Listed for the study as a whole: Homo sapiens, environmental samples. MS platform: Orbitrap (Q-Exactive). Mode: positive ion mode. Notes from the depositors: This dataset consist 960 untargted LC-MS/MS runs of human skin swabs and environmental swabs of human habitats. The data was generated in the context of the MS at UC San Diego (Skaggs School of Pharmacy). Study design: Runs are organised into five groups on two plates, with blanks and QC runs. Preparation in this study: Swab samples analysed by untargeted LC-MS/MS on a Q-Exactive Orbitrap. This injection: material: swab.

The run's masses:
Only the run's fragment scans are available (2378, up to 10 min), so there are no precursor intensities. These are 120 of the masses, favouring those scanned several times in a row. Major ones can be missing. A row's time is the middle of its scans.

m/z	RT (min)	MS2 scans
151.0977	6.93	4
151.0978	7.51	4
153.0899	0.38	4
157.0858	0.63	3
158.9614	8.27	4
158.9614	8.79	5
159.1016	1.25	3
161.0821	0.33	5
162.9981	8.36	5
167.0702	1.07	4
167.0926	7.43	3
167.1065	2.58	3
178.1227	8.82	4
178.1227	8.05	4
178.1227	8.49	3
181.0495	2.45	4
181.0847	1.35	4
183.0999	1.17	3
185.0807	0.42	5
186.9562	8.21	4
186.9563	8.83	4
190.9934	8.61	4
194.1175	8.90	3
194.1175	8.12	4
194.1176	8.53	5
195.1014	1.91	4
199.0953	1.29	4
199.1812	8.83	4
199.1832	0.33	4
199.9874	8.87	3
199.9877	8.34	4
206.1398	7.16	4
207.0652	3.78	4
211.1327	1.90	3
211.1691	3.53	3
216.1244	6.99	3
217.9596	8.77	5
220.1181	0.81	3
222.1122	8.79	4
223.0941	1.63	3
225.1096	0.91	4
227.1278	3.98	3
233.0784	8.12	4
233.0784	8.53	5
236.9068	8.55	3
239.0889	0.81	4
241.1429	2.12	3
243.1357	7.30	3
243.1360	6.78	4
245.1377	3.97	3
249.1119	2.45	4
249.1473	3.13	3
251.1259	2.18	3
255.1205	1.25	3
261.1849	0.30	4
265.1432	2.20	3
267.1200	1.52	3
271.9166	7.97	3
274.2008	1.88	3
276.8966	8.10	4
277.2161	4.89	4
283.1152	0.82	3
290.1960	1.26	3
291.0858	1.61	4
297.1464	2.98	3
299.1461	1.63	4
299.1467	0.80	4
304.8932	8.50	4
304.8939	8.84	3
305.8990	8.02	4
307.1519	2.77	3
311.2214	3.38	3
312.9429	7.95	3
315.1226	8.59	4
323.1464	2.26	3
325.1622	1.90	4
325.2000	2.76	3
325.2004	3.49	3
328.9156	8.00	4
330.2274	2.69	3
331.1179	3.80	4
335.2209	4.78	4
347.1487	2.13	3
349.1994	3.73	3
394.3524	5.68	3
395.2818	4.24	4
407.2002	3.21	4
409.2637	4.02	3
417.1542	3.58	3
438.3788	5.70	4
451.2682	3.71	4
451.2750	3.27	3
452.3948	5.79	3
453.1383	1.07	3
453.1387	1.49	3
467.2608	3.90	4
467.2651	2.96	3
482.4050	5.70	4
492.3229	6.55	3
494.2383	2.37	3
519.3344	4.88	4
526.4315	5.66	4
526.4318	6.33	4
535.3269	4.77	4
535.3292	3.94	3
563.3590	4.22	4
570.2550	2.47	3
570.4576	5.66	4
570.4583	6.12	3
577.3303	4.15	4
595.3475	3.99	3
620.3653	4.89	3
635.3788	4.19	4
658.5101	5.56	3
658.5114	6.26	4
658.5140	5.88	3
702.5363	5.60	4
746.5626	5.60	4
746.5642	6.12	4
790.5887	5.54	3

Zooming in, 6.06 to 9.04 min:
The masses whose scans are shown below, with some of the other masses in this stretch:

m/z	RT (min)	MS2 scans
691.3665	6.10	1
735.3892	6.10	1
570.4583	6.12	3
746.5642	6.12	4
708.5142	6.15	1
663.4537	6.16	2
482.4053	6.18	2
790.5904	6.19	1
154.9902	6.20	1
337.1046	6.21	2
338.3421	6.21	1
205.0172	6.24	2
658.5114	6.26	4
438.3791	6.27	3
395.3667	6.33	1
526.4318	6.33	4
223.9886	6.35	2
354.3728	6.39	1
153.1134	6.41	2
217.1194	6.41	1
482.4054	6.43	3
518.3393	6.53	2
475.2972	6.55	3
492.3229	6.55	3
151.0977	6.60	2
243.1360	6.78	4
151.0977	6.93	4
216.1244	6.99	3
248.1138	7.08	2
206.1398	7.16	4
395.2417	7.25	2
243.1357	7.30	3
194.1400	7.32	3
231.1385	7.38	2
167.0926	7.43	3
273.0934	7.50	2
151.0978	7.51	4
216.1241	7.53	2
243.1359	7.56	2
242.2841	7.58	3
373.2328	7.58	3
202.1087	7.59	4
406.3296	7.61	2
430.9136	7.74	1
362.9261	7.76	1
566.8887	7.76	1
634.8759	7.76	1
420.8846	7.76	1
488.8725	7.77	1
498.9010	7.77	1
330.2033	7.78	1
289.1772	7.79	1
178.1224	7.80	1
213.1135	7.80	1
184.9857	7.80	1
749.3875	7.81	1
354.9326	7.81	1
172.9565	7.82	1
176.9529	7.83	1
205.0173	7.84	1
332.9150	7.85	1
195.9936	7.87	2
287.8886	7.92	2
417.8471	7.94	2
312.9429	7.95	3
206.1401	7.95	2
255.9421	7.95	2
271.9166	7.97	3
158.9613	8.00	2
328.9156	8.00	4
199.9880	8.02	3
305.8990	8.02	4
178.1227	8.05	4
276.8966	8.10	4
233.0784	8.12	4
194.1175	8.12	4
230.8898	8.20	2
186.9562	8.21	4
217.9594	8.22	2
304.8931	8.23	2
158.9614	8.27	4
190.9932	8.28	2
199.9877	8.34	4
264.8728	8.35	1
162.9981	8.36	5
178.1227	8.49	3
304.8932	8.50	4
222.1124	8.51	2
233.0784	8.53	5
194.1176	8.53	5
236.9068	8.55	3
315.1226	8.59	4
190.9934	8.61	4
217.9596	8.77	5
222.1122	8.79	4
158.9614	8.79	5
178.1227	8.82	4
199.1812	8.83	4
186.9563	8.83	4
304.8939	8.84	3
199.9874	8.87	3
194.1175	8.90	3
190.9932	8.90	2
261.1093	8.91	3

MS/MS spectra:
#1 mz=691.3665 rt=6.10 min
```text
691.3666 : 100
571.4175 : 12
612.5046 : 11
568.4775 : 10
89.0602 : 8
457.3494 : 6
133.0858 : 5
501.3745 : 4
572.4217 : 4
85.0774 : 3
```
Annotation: By mass alone: 89.0602 C4H9O2+. Possible markers: 89.0602 (polyethylene glycol unit).

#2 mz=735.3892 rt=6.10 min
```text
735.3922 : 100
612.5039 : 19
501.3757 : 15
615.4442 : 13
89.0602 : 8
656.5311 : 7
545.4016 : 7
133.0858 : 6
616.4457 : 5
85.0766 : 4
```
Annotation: By mass alone: 89.0602 C4H9O2+, 85.0766 C4H9N2+. Possible markers: 89.0602 (polyethylene glycol unit).

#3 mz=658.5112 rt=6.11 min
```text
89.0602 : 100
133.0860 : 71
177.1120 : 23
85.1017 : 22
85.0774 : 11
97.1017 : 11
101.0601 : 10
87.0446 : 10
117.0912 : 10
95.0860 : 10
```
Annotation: [M+NH4]+ of C33H68O11; a weak lead is C13-Alcohol-10-ethoxylate, CCCCCCCCCCCCCOCCOCCOCCOCCOCCOCCOCCOCCOCCOCCO or something close to it. Estimated probability 0.52. Likely class: Organooxygen compounds.
Possible structures for C33H68O11 [M+NH4]+ (probability):
- C13-Alcohol-10-ethoxylate, CCCCCCCCCCCCCOCCOCCOCCOCCOCCOCCOCCOCCOCCOCCO: 0.41
- CC(C)CCCCCCCCCCOCCOCCOCCOCCOCCOCCOCCOCCOCCOCCO: 0.05
- not listed: 0.54
Fragment ions:
- 177.1120 = C8H17O4+
- 133.0860 = C6H13O3+
- 117.0912 = C6H13O2+
- 101.0601 = C5H9O2+
- 97.1017 = C7H13+
- 95.0860 = C7H11+
- 89.0602 = C4H9O2+
- 87.0446 = C4H7O2+
- 85.1017 = C6H13+

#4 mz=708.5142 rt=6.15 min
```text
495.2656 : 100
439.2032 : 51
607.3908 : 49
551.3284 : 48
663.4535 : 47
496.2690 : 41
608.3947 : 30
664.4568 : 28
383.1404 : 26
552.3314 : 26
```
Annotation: Unknown.

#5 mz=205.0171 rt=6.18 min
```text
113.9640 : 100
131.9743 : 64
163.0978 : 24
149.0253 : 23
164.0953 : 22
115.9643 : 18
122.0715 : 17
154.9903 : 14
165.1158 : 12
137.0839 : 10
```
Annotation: Probably not a sample metabolite as such: iron adduct ion, FeC7H9N4+. Estimated probability 0.77.

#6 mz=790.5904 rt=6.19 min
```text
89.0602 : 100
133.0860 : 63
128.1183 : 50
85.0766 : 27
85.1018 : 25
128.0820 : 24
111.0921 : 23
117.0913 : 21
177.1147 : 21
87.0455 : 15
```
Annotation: Best ion formula, uncertain: C39H84NO14+. This scan alone may not settle the call. Estimated probability 0.58.
Fragment ions:
- 177.1147 = C11H15NO+•
- 133.0860 = C6H13O3+
- 117.0913 = C6H13O2+
- 89.0602 = C4H9O2+
- 85.1018 = C6H13+

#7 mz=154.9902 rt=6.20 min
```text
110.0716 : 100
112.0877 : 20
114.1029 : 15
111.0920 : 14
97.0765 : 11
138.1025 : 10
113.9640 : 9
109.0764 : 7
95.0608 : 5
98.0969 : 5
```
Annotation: No annotation.

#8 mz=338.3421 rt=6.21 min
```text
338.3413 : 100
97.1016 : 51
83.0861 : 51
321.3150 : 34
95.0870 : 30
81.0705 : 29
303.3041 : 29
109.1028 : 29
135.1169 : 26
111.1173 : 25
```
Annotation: Ion C22H44NO+, likely [M+H]+ of C22H43NO; structure open. Estimated probability 0.97. Likely class: Fatty Acyls.
Fragment ions:
- 338.3413 = C22H44NO+ precursor
- 321.3150 = C22H41O+ loss of NH3
- 303.3041 = C22H39+ loss of H2O + NH3
- 135.1169 = C10H15+
- 111.1173 = C8H15+
- 97.1016 = C7H13+
- 83.0861 = C6H11+
- 81.0705 = C6H9+

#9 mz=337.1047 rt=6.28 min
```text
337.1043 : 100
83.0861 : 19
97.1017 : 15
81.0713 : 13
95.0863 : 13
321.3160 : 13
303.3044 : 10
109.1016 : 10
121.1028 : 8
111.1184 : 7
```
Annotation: The ion is C18H18NaO5+. This ion alone may not settle the call.

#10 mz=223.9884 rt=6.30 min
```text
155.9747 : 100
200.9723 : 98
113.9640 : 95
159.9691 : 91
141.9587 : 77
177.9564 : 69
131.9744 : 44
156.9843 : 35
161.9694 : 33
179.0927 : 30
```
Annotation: Reads as inorganic or metal-containing ion. Estimated probability 0.80.

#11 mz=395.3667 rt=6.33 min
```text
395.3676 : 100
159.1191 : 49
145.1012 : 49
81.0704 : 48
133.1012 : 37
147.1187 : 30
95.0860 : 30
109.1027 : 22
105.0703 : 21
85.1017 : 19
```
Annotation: Best ion formula, uncertain: C29H47+.

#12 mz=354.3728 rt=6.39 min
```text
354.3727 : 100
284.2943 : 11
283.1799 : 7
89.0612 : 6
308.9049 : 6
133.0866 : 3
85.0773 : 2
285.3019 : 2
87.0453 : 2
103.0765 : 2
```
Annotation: [M+H]+ of C23H47NO; probably amylamine-C18:0, CCCCCCCCCCCCCCCCCC(=O)NCCCCC or a near isomer.

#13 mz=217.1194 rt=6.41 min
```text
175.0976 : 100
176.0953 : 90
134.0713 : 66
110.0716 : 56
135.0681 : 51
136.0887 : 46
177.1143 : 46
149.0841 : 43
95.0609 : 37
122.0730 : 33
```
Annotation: By mass alone: 95.0609 C5H7N2+.

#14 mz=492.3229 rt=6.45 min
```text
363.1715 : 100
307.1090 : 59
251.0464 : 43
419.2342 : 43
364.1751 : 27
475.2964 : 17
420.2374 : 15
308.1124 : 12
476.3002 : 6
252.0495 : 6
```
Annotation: [M+NH4]+ of C28H43O4P; best candidate, uncertain: bis(2,4-ditert-butylphenyl) hydrogen phosphate, CC(C)(C)c1ccc(OP(=O)(O)Oc2ccc(C(C)(C)C)cc2C(C)(C)C)c(C(C)(C)C)c1. Estimated probability 0.64. Likely class: Organic phosphoric acids and derivatives.
Possible structures for C28H43O4P [M+NH4]+ (probability):
- bis(2,4-ditert-butylphenyl) hydrogen phosphate, CC(C)(C)c1ccc(OP(=O)(O)Oc2ccc(C(C)(C)C)cc2C(C)(C)C)c(C(C)(C)C)c1: 0.64
- bis(2,6-ditert-butylphenyl) hydrogen phosphate, CC(C)(C)c1cccc(C(C)(C)C)c1OP(=O)(O)Oc1c(C(C)(C)C)cccc1C(C)(C)C: 0.04
- bis(3,5-ditert-butylphenyl) hydrogen phosphate, CC(C)(C)c1cc(OP(=O)(O)Oc2cc(C(C)(C)C)cc(C(C)(C)C)c2)cc(C(C)(C)C)c1: 0.03
- not listed: 0.29
Fragment ions:
- 475.2964 = C28H44O4P+ loss of NH3
- 419.2342 = C24H36O4P+ loss of C4H11N
- 363.1715 = C20H28O4P+
- 307.1090 = C16H20O4P+
- 251.0464 = C12H12O4P+

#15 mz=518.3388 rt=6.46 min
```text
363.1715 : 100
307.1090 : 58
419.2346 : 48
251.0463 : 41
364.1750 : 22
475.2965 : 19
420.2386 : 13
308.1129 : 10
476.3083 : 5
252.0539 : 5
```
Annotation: Best ion formula, uncertain: C30H49NO4P+. Estimated probability 0.70.
Fragment ions:
- 475.2965 = C28H44O4P+ loss of C2H5N
- 419.2346 = C24H36O4P+ loss of C6H13N
- 363.1715 = C20H28O4P+
- 307.1090 = C16H20O4P+
- 251.0463 = C12H12O4P+

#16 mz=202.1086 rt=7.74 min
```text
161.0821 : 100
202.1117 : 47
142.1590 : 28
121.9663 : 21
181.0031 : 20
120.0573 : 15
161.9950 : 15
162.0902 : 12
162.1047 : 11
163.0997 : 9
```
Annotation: Best ion formula, uncertain: C10H12N5+. This scan alone may not settle the call. Estimated probability 0.84.
Fragment ions:
- 162.0902 = C8H10N4+•
- 161.0821 = C8H9N4+ loss of C2H3N

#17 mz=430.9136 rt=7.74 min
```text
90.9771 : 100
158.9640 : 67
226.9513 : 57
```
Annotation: Reads as salt cluster ion. Estimated probability 0.84.

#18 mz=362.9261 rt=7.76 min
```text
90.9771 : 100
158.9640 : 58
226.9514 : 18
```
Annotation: Reads as salt cluster ion. Estimated probability 0.94.

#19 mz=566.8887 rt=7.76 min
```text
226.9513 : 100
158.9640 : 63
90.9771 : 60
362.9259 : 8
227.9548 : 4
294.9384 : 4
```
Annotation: Reads as salt cluster ion. Estimated probability 0.80.

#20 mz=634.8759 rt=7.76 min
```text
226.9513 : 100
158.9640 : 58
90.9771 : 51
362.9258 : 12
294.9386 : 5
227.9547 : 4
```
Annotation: Reads as salt cluster ion. Estimated probability 0.80.

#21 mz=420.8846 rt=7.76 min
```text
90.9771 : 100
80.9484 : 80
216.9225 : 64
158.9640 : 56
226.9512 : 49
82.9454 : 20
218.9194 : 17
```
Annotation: Reads as inorganic or metal-containing ion. Estimated probability 0.80.

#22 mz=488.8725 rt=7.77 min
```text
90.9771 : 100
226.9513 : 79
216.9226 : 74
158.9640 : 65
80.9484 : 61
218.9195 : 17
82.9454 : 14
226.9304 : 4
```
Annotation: Reads as inorganic or metal-containing ion. Estimated probability 0.80.

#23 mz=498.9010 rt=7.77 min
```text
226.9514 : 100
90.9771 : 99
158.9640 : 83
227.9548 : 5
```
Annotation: Reads as salt cluster ion. Estimated probability 0.96.

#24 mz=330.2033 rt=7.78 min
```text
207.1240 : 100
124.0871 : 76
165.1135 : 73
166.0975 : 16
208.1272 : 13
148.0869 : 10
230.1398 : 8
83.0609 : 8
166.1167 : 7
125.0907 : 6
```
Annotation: By mass alone: 83.0609 C4H7N2+.

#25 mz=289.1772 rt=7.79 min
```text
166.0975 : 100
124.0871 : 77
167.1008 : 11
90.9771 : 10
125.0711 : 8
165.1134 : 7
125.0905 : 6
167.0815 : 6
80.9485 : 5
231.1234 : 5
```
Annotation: Best ion formula, uncertain: C14H21N6O+. This ion alone may not settle the call. Estimated probability 0.58.
Fragment ions:
- 231.1234 = C12H15N4O+ loss of C2H6N2
- 166.0975 = C8H12N3O+
- 165.1134 = C8H13N4+
- 125.0711 = C6H9N2O+
- 124.0871 = C6H10N3+

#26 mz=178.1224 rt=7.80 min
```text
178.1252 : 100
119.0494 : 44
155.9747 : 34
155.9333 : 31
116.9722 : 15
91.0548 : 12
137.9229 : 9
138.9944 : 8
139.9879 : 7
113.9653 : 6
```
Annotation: Precursor loses C3H9N to 119.0494. By mass alone: 91.0548 C7H7+. Possible markers: 91.0548 (benzyl or tropylium).

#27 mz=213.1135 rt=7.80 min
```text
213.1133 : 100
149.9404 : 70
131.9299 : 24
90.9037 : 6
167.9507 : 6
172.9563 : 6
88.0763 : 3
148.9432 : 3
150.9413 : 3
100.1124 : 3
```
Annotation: Reads as inorganic or metal-containing ion. Estimated probability 0.80.

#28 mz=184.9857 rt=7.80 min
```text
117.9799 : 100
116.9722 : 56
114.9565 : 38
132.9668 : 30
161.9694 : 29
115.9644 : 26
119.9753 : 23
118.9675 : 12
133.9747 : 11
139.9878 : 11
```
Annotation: Reads as inorganic or metal-containing ion. Estimated probability 0.80.

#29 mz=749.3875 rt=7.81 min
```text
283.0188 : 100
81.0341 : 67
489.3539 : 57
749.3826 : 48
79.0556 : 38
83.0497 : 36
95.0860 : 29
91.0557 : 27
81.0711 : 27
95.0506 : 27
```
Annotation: By mass alone: 95.0860 C7H11+, 83.0497 C5H7O+, 81.0341 C5H5O+.

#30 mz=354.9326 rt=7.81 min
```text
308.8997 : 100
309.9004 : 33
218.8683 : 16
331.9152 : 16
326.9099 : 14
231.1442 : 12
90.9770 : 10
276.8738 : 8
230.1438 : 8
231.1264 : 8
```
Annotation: Reads as inorganic or metal-containing ion. Estimated probability 0.80.

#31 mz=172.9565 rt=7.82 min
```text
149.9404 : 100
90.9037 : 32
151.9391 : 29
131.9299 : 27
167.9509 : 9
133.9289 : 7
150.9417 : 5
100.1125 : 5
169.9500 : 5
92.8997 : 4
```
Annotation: Reads as inorganic or metal-containing ion. Estimated probability 0.80.

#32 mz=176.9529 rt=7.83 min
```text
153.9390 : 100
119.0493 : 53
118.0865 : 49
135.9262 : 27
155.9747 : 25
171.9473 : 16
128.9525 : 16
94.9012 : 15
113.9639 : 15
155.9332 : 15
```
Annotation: Reads as inorganic or metal-containing ion. Estimated probability 0.80.

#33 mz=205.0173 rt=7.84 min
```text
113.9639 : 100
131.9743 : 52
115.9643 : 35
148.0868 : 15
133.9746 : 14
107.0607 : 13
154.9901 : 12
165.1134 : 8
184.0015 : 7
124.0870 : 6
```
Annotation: Probably not a sample metabolite as such: iron adduct ion, FeC7H9N4+. Estimated probability 0.77.

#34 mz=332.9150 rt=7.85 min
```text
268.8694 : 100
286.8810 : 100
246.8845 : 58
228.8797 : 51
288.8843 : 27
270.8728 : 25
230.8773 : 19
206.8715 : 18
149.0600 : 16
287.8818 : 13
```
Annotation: Reads as inorganic or metal-containing ion. Estimated probability 0.80.

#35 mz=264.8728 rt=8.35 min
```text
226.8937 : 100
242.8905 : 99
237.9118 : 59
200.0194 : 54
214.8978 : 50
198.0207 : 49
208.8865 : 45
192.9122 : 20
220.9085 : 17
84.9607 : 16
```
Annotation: Reads as inorganic or metal-containing ion. Estimated probability 0.80.

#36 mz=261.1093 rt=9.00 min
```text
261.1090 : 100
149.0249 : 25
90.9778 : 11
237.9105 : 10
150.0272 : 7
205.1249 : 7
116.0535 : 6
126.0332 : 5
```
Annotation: Reads as inorganic or metal-containing ion. This scan alone may not settle the call. Estimated probability 0.78.

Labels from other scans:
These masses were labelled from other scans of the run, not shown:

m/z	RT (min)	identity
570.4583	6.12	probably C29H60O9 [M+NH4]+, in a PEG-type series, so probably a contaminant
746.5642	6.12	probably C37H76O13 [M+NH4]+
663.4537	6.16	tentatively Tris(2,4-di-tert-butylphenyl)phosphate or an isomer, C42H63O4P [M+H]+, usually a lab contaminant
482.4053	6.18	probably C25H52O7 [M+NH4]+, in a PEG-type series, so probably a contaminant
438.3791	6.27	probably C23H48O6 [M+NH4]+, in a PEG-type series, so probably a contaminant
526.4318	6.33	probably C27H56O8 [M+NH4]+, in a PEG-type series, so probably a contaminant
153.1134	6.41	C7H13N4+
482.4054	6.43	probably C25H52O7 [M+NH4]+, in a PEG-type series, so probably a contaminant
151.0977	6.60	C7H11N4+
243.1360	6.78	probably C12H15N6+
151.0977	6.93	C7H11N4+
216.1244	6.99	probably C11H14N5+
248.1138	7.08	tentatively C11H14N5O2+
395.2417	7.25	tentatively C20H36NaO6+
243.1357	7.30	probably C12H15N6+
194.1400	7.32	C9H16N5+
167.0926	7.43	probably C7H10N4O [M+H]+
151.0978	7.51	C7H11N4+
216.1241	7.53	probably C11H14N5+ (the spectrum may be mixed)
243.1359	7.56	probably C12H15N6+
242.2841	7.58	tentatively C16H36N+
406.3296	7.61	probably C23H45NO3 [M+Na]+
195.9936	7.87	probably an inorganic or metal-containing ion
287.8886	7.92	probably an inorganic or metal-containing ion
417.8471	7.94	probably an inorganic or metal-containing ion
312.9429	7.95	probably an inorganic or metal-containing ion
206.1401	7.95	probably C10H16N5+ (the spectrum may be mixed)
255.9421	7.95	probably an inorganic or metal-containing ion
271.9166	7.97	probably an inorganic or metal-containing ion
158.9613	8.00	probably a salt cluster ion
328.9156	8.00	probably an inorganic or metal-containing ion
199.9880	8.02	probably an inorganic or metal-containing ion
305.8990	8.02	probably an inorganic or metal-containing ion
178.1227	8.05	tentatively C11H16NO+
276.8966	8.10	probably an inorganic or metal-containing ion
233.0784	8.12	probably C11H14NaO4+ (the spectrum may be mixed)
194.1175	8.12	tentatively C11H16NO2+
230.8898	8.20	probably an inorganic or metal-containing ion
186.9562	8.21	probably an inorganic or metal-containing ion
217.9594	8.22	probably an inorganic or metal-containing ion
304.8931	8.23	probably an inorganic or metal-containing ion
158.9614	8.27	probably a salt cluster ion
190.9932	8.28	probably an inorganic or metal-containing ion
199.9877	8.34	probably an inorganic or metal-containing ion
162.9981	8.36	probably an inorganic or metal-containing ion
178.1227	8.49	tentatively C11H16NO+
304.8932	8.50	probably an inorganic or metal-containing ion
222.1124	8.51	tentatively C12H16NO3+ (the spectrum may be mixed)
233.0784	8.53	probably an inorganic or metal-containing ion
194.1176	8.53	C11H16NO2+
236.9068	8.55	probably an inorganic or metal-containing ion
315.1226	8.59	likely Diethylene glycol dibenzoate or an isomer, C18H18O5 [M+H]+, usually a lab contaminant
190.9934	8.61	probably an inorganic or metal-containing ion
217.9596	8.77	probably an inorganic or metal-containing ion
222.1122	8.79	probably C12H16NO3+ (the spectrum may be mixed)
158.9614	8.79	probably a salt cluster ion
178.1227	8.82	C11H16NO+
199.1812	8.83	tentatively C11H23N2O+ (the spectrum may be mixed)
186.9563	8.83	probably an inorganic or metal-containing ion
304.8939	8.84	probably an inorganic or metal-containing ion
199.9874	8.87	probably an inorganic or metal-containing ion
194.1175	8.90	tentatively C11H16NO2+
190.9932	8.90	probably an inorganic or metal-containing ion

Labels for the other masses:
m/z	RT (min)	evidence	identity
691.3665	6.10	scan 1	unlabelled
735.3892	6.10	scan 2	unlabelled
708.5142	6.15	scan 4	unlabelled
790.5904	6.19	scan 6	tentatively C39H84NO14+
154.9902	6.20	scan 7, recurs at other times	unlabelled (perhaps background, or a peak's tail)
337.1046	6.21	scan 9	probably C18H18NaO5+
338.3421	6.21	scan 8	probably C22H43NO [M+H]+
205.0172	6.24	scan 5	probably an iron adduct ion
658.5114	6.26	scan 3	tentatively C13-Alcohol-10-ethoxylate or an isomer, C33H68O11 [M+NH4]+, usually a lab contaminant
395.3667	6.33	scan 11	tentatively C29H47+
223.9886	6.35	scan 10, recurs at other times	probably an inorganic or metal-containing ion (perhaps background, or a peak's tail)
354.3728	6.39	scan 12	likely amylamine-C18:0 or an isomer, C23H47NO [M+H]+
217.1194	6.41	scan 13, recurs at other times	unlabelled (perhaps background, or a peak's tail)
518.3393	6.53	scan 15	tentatively C30H49NO4P+
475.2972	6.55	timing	probably [M+H]+ of the molecule that gives 492.3229 (C28H43O4P), usually a lab contaminant
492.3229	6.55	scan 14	tentatively bis(2,4-ditert-butylphenyl) hydrogen phosphate, C28H43O4P [M+NH4]+, usually a lab contaminant
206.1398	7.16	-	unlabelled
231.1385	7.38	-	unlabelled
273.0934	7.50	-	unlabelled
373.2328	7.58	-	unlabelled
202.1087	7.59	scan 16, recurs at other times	tentatively C10H12N5+ (perhaps background, or a peak's tail)
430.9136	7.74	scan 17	probably a salt cluster ion
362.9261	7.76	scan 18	probably a salt cluster ion
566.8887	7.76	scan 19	probably a salt cluster ion
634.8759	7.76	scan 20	probably a salt cluster ion
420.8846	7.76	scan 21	probably an inorganic or metal-containing ion
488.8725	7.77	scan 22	probably an inorganic or metal-containing ion
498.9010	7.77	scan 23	probably a salt cluster ion
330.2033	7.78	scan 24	unlabelled
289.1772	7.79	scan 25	tentatively C14H21N6O+
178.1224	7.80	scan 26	unlabelled
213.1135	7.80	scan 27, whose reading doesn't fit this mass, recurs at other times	unlabelled (perhaps background, or a peak's tail)
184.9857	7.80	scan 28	probably an inorganic or metal-containing ion
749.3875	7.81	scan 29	unlabelled
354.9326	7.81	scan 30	probably an inorganic or metal-containing ion
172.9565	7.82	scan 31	probably an inorganic or metal-containing ion
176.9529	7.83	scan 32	probably an inorganic or metal-containing ion
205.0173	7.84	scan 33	probably an iron adduct ion
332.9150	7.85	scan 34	probably an inorganic or metal-containing ion
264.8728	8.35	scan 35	probably an inorganic or metal-containing ion
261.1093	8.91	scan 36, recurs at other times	probably an inorganic or metal-containing ion (perhaps background, or a peak's tail)

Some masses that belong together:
- At 6.55 min, 2 masses probably come from one molecule, tentatively bis(2,4-ditert-butylphenyl) hydrogen phosphate (C28H43O4P), usually a lab contaminant: 492.3229 [M+NH4]+ and 475.2972 [M+H]+.